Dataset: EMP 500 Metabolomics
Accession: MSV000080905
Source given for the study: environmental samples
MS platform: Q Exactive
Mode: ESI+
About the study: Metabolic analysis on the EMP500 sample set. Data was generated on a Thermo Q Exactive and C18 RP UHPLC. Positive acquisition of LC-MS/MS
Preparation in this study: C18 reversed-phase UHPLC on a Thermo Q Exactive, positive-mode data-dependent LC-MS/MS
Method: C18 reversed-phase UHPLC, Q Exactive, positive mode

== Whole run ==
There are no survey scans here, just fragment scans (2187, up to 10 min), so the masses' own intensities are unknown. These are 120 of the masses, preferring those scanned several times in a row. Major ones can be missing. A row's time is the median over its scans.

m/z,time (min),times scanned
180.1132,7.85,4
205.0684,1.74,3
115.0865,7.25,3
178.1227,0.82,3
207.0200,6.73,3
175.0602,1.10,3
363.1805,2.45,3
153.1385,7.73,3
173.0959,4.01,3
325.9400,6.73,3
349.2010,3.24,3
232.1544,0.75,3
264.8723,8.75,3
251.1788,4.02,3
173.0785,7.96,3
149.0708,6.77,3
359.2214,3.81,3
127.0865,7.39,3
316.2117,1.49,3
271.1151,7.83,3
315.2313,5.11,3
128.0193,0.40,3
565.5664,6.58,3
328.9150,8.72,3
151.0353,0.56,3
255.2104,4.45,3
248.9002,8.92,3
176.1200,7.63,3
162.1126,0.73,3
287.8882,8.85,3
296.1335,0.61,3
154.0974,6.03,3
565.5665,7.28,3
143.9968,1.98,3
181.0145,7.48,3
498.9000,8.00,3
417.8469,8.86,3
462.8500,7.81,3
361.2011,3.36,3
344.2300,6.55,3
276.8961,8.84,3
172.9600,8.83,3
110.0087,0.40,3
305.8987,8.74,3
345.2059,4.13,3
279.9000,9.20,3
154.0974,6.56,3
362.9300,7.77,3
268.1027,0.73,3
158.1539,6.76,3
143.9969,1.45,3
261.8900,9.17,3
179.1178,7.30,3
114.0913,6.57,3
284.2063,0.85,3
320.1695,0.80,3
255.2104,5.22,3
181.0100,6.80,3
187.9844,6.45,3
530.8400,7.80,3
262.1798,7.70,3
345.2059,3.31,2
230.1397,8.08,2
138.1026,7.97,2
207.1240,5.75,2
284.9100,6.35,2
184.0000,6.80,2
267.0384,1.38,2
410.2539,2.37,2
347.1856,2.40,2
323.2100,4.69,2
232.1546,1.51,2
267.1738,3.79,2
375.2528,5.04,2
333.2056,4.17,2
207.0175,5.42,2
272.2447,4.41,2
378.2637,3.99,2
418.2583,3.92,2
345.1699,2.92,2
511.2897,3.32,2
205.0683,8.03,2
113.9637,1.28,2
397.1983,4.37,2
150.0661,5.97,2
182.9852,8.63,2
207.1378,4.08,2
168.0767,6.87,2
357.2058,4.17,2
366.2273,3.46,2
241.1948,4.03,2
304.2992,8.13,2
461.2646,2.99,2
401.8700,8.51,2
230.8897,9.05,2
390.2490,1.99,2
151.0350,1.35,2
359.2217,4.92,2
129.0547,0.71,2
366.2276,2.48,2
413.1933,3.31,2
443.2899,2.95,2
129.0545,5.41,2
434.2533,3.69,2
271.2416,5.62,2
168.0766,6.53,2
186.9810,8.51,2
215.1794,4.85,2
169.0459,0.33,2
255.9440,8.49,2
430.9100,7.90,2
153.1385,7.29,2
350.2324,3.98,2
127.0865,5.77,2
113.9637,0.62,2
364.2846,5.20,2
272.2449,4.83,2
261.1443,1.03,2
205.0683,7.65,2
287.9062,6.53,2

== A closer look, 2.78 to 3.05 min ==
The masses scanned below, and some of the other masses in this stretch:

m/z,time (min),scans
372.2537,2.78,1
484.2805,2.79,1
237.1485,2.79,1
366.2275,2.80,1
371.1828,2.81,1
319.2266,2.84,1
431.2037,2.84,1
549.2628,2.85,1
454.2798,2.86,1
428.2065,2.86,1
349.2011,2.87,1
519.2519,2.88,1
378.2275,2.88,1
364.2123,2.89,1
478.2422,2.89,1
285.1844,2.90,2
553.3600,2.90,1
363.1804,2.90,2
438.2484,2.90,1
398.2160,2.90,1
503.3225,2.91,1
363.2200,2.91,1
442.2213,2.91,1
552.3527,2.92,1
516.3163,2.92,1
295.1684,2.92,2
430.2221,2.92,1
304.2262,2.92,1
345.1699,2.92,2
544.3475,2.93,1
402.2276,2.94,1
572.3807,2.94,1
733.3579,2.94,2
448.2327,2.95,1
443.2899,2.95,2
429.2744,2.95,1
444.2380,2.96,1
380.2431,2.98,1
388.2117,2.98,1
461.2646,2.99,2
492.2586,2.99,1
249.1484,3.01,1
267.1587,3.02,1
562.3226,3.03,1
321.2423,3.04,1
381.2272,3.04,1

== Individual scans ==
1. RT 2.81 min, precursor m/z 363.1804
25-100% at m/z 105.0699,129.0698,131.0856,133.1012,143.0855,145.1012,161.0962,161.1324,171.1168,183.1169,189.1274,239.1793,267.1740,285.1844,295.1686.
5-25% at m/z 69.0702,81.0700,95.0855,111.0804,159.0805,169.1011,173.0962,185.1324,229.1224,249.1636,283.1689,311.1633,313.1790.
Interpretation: Likely formula C20H26O6 ([M+H]+, ion C20H27O6+). Estimated probability 0.77.
Peak assignments:
- m/z 285.1844 C19H25O2+ loss of CH2O4
- m/z 283.1689 C19H23O2+ loss of CH4O4
- m/z 267.1740 C19H23O+ loss of CH4O5
- m/z 249.1636 C19H21+
- m/z 239.1793 C18H23+
- m/z 229.1224 C15H17O2+
- m/z 189.1274 C13H17O+
- m/z 185.1324 C14H17+
- m/z 183.1169 C14H15+
- m/z 173.0962 C12H13O+
- m/z 171.1168 C13H15+
- m/z 169.1011 C13H13+
- m/z 161.1324 C12H17+
- m/z 161.0962 C11H13O+
- m/z 159.0805 C11H11O+
- m/z 145.1012 C11H13+
- m/z 143.0855 C11H11+
- m/z 133.1012 C10H13+
- m/z 131.0856 C10H11+
- m/z 129.0698 C10H9+
- m/z 111.0804 C7H11O+
- m/z 105.0699 C8H9+
- m/z 95.0855 C7H11+
- m/z 81.0700 C6H9+
- m/z 69.0702 C5H9+

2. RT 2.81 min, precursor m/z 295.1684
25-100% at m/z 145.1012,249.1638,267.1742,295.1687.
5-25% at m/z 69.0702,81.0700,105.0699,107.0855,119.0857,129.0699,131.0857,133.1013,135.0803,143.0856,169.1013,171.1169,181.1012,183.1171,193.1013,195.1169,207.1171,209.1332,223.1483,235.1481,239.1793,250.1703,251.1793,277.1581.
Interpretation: Ion formula C20H23O2+; adduct and structure open. Estimated probability 1.00. Likely class: Prenol lipids.
Peak assignments:
- m/z 295.1687 precursor
- m/z 277.1581 C20H21O+ loss of H2O
- m/z 267.1742 C19H23O+ loss of CO
- m/z 251.1793 C19H23+ loss of CO2
- m/z 250.1703 C19H22+•
- m/z 249.1638 C19H21+ loss of CH2O2
- m/z 239.1793 C18H23+ loss of C2O2
- m/z 235.1481 C18H19+ loss of C2H4O2
- m/z 223.1483 C17H19+ loss of C3H4O2
- m/z 209.1332 C16H17+ loss of C4H6O2
- m/z 207.1171 C16H15+ loss of C4H8O2
- m/z 195.1169 C15H15+
- m/z 193.1013 C15H13+
- m/z 183.1171 C14H15+
- m/z 181.1012 C14H13+
- m/z 171.1169 C13H15+
- m/z 169.1013 C13H13+
- m/z 145.1012 C11H13+
- m/z 143.0856 C11H11+
- m/z 135.0803 C9H11O+
- m/z 133.1013 C10H13+
- m/z 131.0857 C10H11+
- m/z 129.0699 C10H9+
- m/z 119.0857 C9H11+
- m/z 107.0855 C8H11+
- m/z 105.0699 C8H9+
- m/z 81.0700 C6H9+
- m/z 69.0702 C5H9+

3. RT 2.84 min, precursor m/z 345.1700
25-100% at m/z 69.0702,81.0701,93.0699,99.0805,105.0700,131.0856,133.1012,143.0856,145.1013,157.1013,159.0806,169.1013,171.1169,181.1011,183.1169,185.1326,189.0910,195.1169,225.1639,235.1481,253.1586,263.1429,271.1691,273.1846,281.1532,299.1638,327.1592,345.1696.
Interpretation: Appears at about the same time as scan 1, and together they fit one molecule, C20H26O6, as [M+H]+ there and [M+H-H2O]+ here. So this ion is probably C20H25O5+.
Peak assignments:
- m/z 345.1696 precursor
- m/z 327.1592 C20H23O4+ loss of H2O
- m/z 299.1638 C19H23O3+ loss of CH2O2
- m/z 281.1532 C19H21O2+ loss of CH2O2 + H2O
- m/z 273.1846 C18H25O2+ loss of C2O3
- m/z 271.1691 C18H23O2+ loss of C2H2O3
- m/z 263.1429 C19H19O+
- m/z 253.1586 C18H21O+ loss of C2H4O4
- m/z 235.1481 C18H19+
- m/z 225.1639 C17H21+
- m/z 195.1169 C15H15+
- m/z 189.0910 C12H13O2+
- m/z 185.1326 C14H17+
- m/z 183.1169 C14H15+
- m/z 181.1011 C14H13+
- m/z 171.1169 C13H15+
- m/z 169.1013 C13H13+
- m/z 159.0806 C11H11O+
- m/z 157.1013 C12H13+
- m/z 145.1013 C11H13+
- m/z 143.0856 C11H11+
- m/z 133.1012 C10H13+
- m/z 131.0856 C10H11+
- m/z 105.0700 C8H9+
- m/z 99.0805 C6H11O+
- m/z 93.0699 C7H9+
- m/z 81.0701 C6H9+
- m/z 69.0702 C5H9+

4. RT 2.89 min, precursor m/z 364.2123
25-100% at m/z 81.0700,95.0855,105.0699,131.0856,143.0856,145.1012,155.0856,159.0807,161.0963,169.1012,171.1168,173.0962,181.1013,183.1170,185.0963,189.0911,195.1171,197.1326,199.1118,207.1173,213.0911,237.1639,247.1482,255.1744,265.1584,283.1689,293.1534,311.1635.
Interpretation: Likely formula C20H26O5 ([M+NH4]+, ion C20H30NO5+). Estimated probability 0.98.
Peak assignments:
- m/z 311.1635 C20H23O3+ loss of 2 H2O + NH3
- m/z 293.1534 C20H21O2+
- m/z 283.1689 C19H23O2+
- m/z 265.1584 C19H21O+
- m/z 255.1744 C18H23O+
- m/z 247.1482 C19H19+
- m/z 237.1639 C18H21+
- m/z 199.1118 C14H15O+
- m/z 197.1326 C15H17+
- m/z 195.1171 C15H15+
- m/z 189.0911 C12H13O2+
- m/z 185.0963 C13H13O+
- m/z 183.1170 C14H15+
- m/z 181.1013 C14H13+
- m/z 173.0962 C12H13O+
- m/z 171.1168 C13H15+
- m/z 169.1012 C13H13+
- m/z 161.0963 C11H13O+
- m/z 159.0807 C11H11O+
- m/z 155.0856 C12H11+
- m/z 145.1012 C11H13+
- m/z 143.0856 C11H11+
- m/z 131.0856 C10H11+
- m/z 105.0699 C8H9+
- m/z 95.0855 C7H11+
- m/z 81.0700 C6H9+

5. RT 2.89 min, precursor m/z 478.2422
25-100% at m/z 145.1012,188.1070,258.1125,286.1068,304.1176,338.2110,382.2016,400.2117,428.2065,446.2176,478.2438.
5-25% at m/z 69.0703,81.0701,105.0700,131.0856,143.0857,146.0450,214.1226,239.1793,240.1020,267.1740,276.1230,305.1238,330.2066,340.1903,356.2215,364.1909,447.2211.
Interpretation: Ion formula probably C25H36NO8+. Estimated probability 0.86.
Peak assignments:
- m/z 478.2438 precursor
- m/z 446.2176 C24H32NO7+ loss of CH4O
- m/z 428.2065 C24H30NO6+
- m/z 400.2117 C23H30NO5+ loss of C2H6O3
- m/z 382.2016 C23H28NO4+
- m/z 364.1909 C23H26NO3+
- m/z 356.2215 C22H30NO3+
- m/z 340.1903 C21H26NO3+
- m/z 338.2110 C22H28NO2+
- m/z 330.2066 C20H28NO3+
- m/z 304.1176 C16H18NO5+
- m/z 286.1068 C16H16NO4+
- m/z 276.1230 C15H18NO4+
- m/z 267.1740 C19H23O+
- m/z 258.1125 C15H16NO3+
- m/z 240.1020 C15H14NO2+
- m/z 239.1793 C18H23+
- m/z 214.1226 C14H16NO+
- m/z 188.1070 C12H14NO+
- m/z 146.0450 C5H8NO4+
- m/z 145.1012 C11H13+
- m/z 143.0857 C11H11+
- m/z 131.0856 C10H11+
- m/z 105.0700 C8H9+
- m/z 81.0701 C6H9+
- m/z 69.0703 C5H9+

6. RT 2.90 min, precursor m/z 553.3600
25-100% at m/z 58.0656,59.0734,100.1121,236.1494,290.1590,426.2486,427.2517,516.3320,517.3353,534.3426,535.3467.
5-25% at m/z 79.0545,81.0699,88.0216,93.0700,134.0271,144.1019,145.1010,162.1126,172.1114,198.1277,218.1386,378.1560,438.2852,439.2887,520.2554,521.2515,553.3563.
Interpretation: Fragments with one fitting formula: 172.1114 C12H14N+, 162.1126 C7H16NO3+, 145.1010 C11H13+, 100.1121 C6H14N+, 93.0700 C7H9+, 81.0699 C6H9+, 79.0545 C6H7+, 58.0656 C3H8N+.

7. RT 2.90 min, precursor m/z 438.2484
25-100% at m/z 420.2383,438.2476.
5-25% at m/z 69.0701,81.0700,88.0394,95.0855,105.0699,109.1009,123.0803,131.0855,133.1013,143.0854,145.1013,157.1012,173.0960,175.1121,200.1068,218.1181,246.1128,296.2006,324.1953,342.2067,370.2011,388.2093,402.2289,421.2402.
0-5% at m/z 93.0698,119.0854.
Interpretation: Ion formula probably C23H36NO7+. Estimated probability 0.86.
Peak assignments:
- m/z 438.2476 precursor
- m/z 420.2383 C23H34NO6+ loss of H2O
- m/z 402.2289 C23H32NO5+ loss of 2 H2O
- m/z 370.2011 C22H28NO4+
- m/z 342.2067 C21H28NO3+
- m/z 324.1953 C21H26NO2+
- m/z 296.2006 C20H26NO+
- m/z 246.1128 C14H16NO3+
- m/z 218.1181 C13H16NO2+
- m/z 200.1068 C13H14NO+
- m/z 175.1121 C12H15O+
- m/z 173.0960 C12H13O+
- m/z 157.1012 C12H13+
- m/z 145.1013 C11H13+
- m/z 143.0854 C11H11+
- m/z 133.1013 C10H13+
- m/z 131.0855 C10H11+
- m/z 123.0803 C8H11O+
- m/z 119.0854 C9H11+
- m/z 109.1009 C8H13+
- m/z 105.0699 C8H9+
- m/z 95.0855 C7H11+
- m/z 93.0698 C7H9+
- m/z 88.0394 C3H6NO2+
- m/z 81.0700 C6H9+
- m/z 69.0701 C5H9+
Possible structures for C23H35NO7 [M+H]+ (probability):
- CCN1CC2(COC)C=CC(O)C34C5CC6C(OC)CC(O)(C5C6O)C(O)(C(O)C23)C14 0.10
- CCN1CC2(O)C=CC(O)C34C5CC6C(OC)CC(O)(C5C6OC)C(O)(C(OC)C23)C14 0.05
- CCN1C2OC3CCC2(CO)C2C(OC)C4(O)C1C32C1CC2C(OC)CC4(O)C1C2O 0.04
- not listed 0.81

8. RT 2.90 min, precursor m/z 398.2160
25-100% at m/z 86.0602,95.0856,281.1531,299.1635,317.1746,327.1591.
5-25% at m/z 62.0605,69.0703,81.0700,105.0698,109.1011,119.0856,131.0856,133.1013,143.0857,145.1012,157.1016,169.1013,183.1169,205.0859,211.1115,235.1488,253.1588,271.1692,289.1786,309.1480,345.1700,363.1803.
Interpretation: Ion formula C20H32NO7+; adduct and structure open. Estimated probability 1.00.
Peak assignments:
- m/z 363.1803 C20H27O6+ loss of H2O + NH3
- m/z 345.1700 C20H25O5+ loss of 2 H2O + NH3
- m/z 327.1591 C20H23O4+
- m/z 317.1746 C19H25O4+
- m/z 309.1480 C20H21O3+
- m/z 299.1635 C19H23O3+
- m/z 289.1786 C18H25O3+
- m/z 281.1531 C19H21O2+
- m/z 271.1692 C18H23O2+
- m/z 253.1588 C18H21O+
- m/z 235.1488 C18H19+
- m/z 211.1115 C15H15O+
- m/z 205.0859 C12H13O3+
- m/z 183.1169 C14H15+
- m/z 169.1013 C13H13+
- m/z 157.1016 C12H13+
- m/z 145.1012 C11H13+
- m/z 143.0857 C11H11+
- m/z 133.1013 C10H13+
- m/z 131.0856 C10H11+
- m/z 119.0856 C9H11+
- m/z 109.1011 C8H13+
- m/z 105.0698 C8H9+
- m/z 95.0856 C7H11+
- m/z 81.0700 C6H9+
- m/z 69.0703 C5H9+

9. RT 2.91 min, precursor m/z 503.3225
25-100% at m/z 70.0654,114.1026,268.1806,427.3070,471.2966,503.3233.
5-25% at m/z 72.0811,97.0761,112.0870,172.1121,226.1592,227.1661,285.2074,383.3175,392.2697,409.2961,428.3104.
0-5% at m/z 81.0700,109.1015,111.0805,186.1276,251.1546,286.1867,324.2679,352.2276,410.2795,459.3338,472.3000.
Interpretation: Likely formula C27H42N4O5 ([M+H]+, ion C27H43N4O5+). Estimated probability 0.82.
Peak assignments:
- m/z 503.3233 precursor
- m/z 471.2966 C26H39N4O4+ loss of CH4O
- m/z 427.3070 C25H39N4O2+ loss of C2H4O3
- m/z 410.2795 C25H36N3O2+ loss of C2H7NO3
- m/z 392.2697 C25H34N3O+
- m/z 268.1806 C17H22N3+
- m/z 226.1592 C16H20N+
- m/z 172.1121 C12H14N+
- m/z 114.1026 C5H12N3+
- m/z 112.0870 C5H10N3+
- m/z 97.0761 C5H9N2+
- m/z 72.0811 C4H10N+
- m/z 70.0654 C4H8N+

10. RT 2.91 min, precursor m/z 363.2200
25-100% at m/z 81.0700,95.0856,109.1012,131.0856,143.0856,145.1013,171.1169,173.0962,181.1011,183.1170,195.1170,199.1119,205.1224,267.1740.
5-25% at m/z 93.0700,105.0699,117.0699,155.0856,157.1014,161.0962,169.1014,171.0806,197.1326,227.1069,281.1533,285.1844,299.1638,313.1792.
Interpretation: Probably not a sample metabolite as such: calcium adduct ion, CaC18H33N3O2+. Estimated probability 0.53.

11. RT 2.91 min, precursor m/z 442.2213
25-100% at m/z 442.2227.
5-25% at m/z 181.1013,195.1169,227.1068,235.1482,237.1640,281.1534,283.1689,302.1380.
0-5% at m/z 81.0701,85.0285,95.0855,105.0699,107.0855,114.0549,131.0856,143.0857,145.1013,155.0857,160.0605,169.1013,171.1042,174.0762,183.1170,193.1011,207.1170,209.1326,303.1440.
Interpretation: Ion formula C25H32NO6+; adduct and structure open. Estimated probability 0.97.
Peak assignments:
- m/z 442.2227 precursor
- m/z 302.1380 C17H20NO4+
- m/z 283.1689 C19H23O2+
- m/z 281.1534 C19H21O2+
- m/z 237.1640 C18H21+
- m/z 235.1482 C18H19+
- m/z 227.1068 C15H15O2+
- m/z 209.1326 C16H17+
- m/z 207.1170 C16H15+
- m/z 195.1169 C15H15+
- m/z 193.1011 C15H13+
- m/z 183.1170 C14H15+
- m/z 181.1013 C14H13+
- m/z 174.0762 C7H12NO4+
- m/z 171.1042 C12H13N+•
- m/z 169.1013 C13H13+
- m/z 160.0605 C6H10NO4+
- m/z 155.0857 C12H11+
- m/z 145.1013 C11H13+
- m/z 143.0857 C11H11+
- m/z 131.0856 C10H11+
- m/z 114.0549 C5H8NO2+
- m/z 107.0855 C8H11+
- m/z 105.0699 C8H9+
- m/z 95.0855 C7H11+
- m/z 85.0285 C4H5O2+
- m/z 81.0701 C6H9+

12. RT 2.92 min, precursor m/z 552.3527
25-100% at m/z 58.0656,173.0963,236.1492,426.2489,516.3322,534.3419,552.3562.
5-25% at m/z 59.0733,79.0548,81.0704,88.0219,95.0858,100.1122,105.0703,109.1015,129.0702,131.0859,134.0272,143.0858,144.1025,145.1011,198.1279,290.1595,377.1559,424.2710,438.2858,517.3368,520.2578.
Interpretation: Ion formula probably C30H50NO8+. Estimated probability 0.61.
Peak assignments:
- m/z 552.3562 precursor
- m/z 534.3419 C30H48NO7+ loss of H2O
- m/z 516.3322 C30H46NO6+ loss of 2 H2O
- m/z 438.2858 C24H40NO6+
- m/z 426.2489 C22H36NO7+
- m/z 424.2710 C23H38NO6+
- m/z 290.1595 C13H24NO6+
- m/z 236.1492 C10H22NO5+
- m/z 198.1279 C14H16N+
- m/z 173.0963 C12H13O+
- m/z 145.1011 C11H13+
- m/z 144.1025 C7H14NO2+
- m/z 143.0858 C11H11+
- m/z 131.0859 C10H11+
- m/z 129.0702 C10H9+
- m/z 109.1015 C8H13+
- m/z 105.0703 C8H9+
- m/z 100.1122 C6H14N+
- m/z 95.0858 C7H11+
- m/z 81.0704 C6H9+
- m/z 79.0548 C6H7+
- m/z 58.0656 C3H8N+

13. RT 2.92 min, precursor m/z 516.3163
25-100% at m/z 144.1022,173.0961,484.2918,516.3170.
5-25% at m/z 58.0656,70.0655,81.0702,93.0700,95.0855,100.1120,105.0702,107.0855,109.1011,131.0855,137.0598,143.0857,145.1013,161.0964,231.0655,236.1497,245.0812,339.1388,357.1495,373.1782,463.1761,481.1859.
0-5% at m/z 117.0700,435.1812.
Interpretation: Precursor loses CH4O to 484.2918. Candidate ion formulas, none certain: C26H46NO9+, score 0.64. Assuming C26H46NO9+: fragment formulas: 484.2918 C25H42NO8+, 245.0812 C14H13O4+, 236.1497 C10H22NO5+, 231.0655 C13H11O4+, 173.0961 C12H13O+, 161.0964 C11H13O+, 145.1013 C11H13+, 144.1022 C7H14NO2+, 143.0857 C11H11+, 137.0598 C8H9O2+, 131.0855 C10H11+, 117.0700 C9H9+, 109.1011 C8H13+, 107.0855 C8H11+, 105.0702 C8H9+, 100.1120 C6H14N+, 95.0855 C7H11+, 93.0700 C7H9+, 81.0702 C6H9+, 70.0655 C4H8N+, 58.0656 C3H8N+.

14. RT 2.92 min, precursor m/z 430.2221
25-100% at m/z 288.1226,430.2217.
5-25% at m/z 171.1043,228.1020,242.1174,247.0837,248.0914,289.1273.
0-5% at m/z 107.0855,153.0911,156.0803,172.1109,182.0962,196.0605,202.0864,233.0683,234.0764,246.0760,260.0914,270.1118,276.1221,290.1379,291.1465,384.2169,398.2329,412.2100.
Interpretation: Ion formula C24H32NO6+; adduct and structure open. Estimated probability 0.97.
Peak assignments:
- m/z 430.2217 precursor
- m/z 290.1379 C16H20NO4+
- m/z 288.1226 C16H18NO4+
- m/z 248.0914 C13H14NO4+
- m/z 242.1174 C15H16NO2+
- m/z 228.1020 C14H14NO2+
- m/z 171.1043 C12H13N+•

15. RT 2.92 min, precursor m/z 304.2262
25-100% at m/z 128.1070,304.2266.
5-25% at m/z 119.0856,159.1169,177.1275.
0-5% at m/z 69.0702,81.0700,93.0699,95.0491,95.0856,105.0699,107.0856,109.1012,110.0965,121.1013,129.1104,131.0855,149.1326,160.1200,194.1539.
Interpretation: Ion formula C19H30NO2+; adduct and structure open. Estimated probability 0.94.
Peak assignments:
- m/z 304.2266 precursor
- m/z 177.1275 C12H17O+
- m/z 159.1169 C12H15+
- m/z 128.1070 C7H14NO+
- m/z 119.0856 C9H11+
- m/z 110.0965 C7H12N+
- m/z 93.0699 C7H9+
- m/z 81.0700 C6H9+

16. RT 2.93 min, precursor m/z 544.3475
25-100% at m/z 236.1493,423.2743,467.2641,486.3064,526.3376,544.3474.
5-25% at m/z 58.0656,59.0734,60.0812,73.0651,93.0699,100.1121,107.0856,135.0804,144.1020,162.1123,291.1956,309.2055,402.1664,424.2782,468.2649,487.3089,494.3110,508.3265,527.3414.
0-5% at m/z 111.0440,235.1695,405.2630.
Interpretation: Likely formula C28H49NO9 ([M+H]+, ion C28H50NO9+). Estimated probability 0.86.
Peak assignments:
- m/z 544.3474 precursor
- m/z 526.3376 C28H48NO8+ loss of H2O
- m/z 508.3265 C28H46NO7+ loss of 2 H2O
- m/z 494.3110 C27H44NO7+
- m/z 486.3064 C25H44NO8+ loss of C3H6O
- m/z 467.2641 C25H39O8+
- m/z 423.2743 C24H39O6+
- m/z 309.2055 C18H29O4+
- m/z 291.1956 C18H27O3+
- m/z 236.1493 C10H22NO5+
- m/z 235.1695 C15H23O2+
- m/z 162.1123 C7H16NO3+
- m/z 144.1020 C7H14NO2+
- m/z 135.0804 C9H11O+
- m/z 111.0440 C6H7O2+
- m/z 107.0856 C8H11+
- m/z 100.1121 C6H14N+
- m/z 93.0699 C7H9+
- m/z 73.0651 C4H9O+
- m/z 60.0812 C3H10N+
- m/z 58.0656 C3H8N+

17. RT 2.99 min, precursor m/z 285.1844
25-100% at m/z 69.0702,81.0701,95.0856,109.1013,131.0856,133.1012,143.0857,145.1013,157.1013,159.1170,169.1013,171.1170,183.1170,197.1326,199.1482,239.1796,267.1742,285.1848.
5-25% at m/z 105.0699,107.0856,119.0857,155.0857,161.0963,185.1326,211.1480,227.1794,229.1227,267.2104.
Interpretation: Ion formula C19H25O2+; adduct and structure open. Estimated probability 1.00.
Peak assignments:
- m/z 285.1848 precursor
- m/z 267.1742 C19H23O+ loss of H2O
- m/z 239.1796 C18H23+ loss of CH2O2
- m/z 229.1227 C15H17O2+ loss of C4H8
- m/z 227.1794 C17H23+ loss of C2H2O2
- m/z 211.1480 C16H19+ loss of C3H6O2
- m/z 199.1482 C15H19+ loss of C4H6O2
- m/z 197.1326 C15H17+ loss of C4H8O2
- m/z 185.1326 C14H17+
- m/z 183.1170 C14H15+
- m/z 171.1170 C13H15+
- m/z 169.1013 C13H13+
- m/z 161.0963 C11H13O+
- m/z 159.1170 C12H15+
- m/z 157.1013 C12H13+
- m/z 155.0857 C12H11+
- m/z 145.1013 C11H13+
- m/z 143.0857 C11H11+
- m/z 133.1012 C10H13+
- m/z 131.0856 C10H11+
- m/z 119.0857 C9H11+
- m/z 109.1013 C8H13+
- m/z 107.0856 C8H11+
- m/z 105.0699 C8H9+
- m/z 95.0856 C7H11+
- m/z 81.0701 C6H9+
- m/z 69.0702 C5H9+

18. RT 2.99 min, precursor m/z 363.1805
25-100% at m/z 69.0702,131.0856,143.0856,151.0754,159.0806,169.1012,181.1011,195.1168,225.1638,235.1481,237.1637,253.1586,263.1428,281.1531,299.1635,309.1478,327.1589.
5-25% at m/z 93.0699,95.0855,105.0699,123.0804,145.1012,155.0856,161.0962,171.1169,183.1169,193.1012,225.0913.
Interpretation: Likely formula C20H26O6 ([M+H]+, ion C20H27O6+). Estimated probability 0.95.
Peak assignments:
- m/z 327.1589 C20H23O4+ loss of 2 H2O
- m/z 309.1478 C20H21O3+ loss of 3 H2O
- m/z 299.1635 C19H23O3+ loss of CH2O2 + H2O
- m/z 281.1531 C19H21O2+
- m/z 263.1428 C19H19O+
- m/z 253.1586 C18H21O+
- m/z 237.1637 C18H21+
- m/z 235.1481 C18H19+
- m/z 225.1638 C17H21+
- m/z 195.1168 C15H15+
- m/z 193.1012 C15H13+
- m/z 183.1169 C14H15+
- m/z 181.1011 C14H13+
- m/z 171.1169 C13H15+
- m/z 169.1012 C13H13+
- m/z 161.0962 C11H13O+
- m/z 159.0806 C11H11O+
- m/z 155.0856 C12H11+
- m/z 151.0754 C9H11O2+
- m/z 145.1012 C11H13+
- m/z 143.0856 C11H11+
- m/z 131.0856 C10H11+
- m/z 123.0804 C8H11O+
- m/z 105.0699 C8H9+
- m/z 95.0855 C7H11+
- m/z 93.0699 C7H9+
- m/z 69.0702 C5H9+

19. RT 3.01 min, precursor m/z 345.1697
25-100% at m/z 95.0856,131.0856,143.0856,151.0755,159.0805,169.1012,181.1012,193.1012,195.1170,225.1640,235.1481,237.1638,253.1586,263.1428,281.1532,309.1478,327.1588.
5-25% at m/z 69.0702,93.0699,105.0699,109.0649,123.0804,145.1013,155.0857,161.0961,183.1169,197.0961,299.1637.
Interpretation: This mass peaks at the same time as that of scan 1, and the two masses fit one molecule, C20H26O6, as [M+H]+ there and [M+H-H2O]+ here. The ion is then C20H25O5+.
Peak assignments:
- m/z 327.1588 C20H23O4+ loss of H2O
- m/z 309.1478 C20H21O3+ loss of 2 H2O
- m/z 299.1637 C19H23O3+ loss of CH2O2
- m/z 281.1532 C19H21O2+ loss of CH2O2 + H2O
- m/z 263.1428 C19H19O+
- m/z 253.1586 C18H21O+ loss of C2H4O4
- m/z 237.1638 C18H21+
- m/z 235.1481 C18H19+
- m/z 225.1640 C17H21+
- m/z 197.0961 C14H13O+
- m/z 195.1170 C15H15+
- m/z 193.1012 C15H13+
- m/z 183.1169 C14H15+
- m/z 181.1012 C14H13+
- m/z 169.1012 C13H13+
- m/z 161.0961 C11H13O+
- m/z 159.0805 C11H11O+
- m/z 155.0857 C12H11+
- m/z 151.0755 C9H11O2+
- m/z 145.1013 C11H13+
- m/z 143.0856 C11H11+
- m/z 131.0856 C10H11+
- m/z 123.0804 C8H11O+
- m/z 109.0649 C7H9O+
- m/z 105.0699 C8H9+
- m/z 95.0856 C7H11+
- m/z 93.0699 C7H9+
- m/z 69.0702 C5H9+

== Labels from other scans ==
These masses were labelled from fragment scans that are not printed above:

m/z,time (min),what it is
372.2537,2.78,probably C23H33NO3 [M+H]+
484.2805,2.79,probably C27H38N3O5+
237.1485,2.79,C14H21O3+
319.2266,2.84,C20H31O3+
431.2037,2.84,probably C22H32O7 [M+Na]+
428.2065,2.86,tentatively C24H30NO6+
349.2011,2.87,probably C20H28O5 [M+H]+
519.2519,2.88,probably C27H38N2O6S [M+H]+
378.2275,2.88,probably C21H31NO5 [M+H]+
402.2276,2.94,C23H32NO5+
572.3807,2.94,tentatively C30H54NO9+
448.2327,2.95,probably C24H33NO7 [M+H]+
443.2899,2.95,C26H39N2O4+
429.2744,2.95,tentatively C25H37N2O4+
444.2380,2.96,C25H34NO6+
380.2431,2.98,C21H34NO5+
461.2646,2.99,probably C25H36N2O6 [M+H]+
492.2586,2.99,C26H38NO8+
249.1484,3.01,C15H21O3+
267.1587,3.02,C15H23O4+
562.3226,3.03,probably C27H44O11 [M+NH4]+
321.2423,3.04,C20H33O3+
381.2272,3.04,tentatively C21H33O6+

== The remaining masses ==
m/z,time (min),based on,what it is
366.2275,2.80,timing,probably [M+NH4]+ of the molecule that gives 349.2011 (C20H28O5)
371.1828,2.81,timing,probably [M+Na]+ of the molecule that gives 349.2011 (C20H28O5)
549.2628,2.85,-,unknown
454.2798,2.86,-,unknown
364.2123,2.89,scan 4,probably C20H26O5 [M+NH4]+
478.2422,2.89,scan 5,tentatively C25H36NO8+
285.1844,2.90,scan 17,C19H25O2+
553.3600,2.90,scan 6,unknown
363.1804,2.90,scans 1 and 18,probably C20H26O6 [M+H]+
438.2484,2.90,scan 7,tentatively C23H36NO7+
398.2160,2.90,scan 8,C20H32NO7+
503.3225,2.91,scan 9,probably C27H42N4O5 [M+H]+
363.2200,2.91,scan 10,probably a calcium adduct ion
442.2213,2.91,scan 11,C25H32NO6+
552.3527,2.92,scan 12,tentatively C30H50NO8+
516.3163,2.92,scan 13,unknown
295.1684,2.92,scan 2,C20H23O2+
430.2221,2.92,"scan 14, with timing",probably [M+H-H2O]+ of the molecule that gives 448.2327 (C24H33NO7)
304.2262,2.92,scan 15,C19H30NO2+
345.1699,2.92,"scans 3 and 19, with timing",probably [M+H-H2O]+ of the molecule that gives 363.1804 (C20H26O6)
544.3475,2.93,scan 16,probably C28H49NO9 [M+H]+
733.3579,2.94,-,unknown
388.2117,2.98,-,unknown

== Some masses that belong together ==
- At 2.87 min, 3 masses probably come from one molecule, C20H28O5: 349.2011 [M+H]+, 371.1828 [M+Na]+ and 366.2275 [M+NH4]+.
- At 2.90 min, 2 masses probably come from one molecule, C20H26O6: 363.1804 [M+H]+ and 345.1699 [M+H-H2O]+.
- At 2.95 min, 2 masses probably come from one molecule, C24H33NO7: 448.2327 [M+H]+ and 430.2221 [M+H-H2O]+.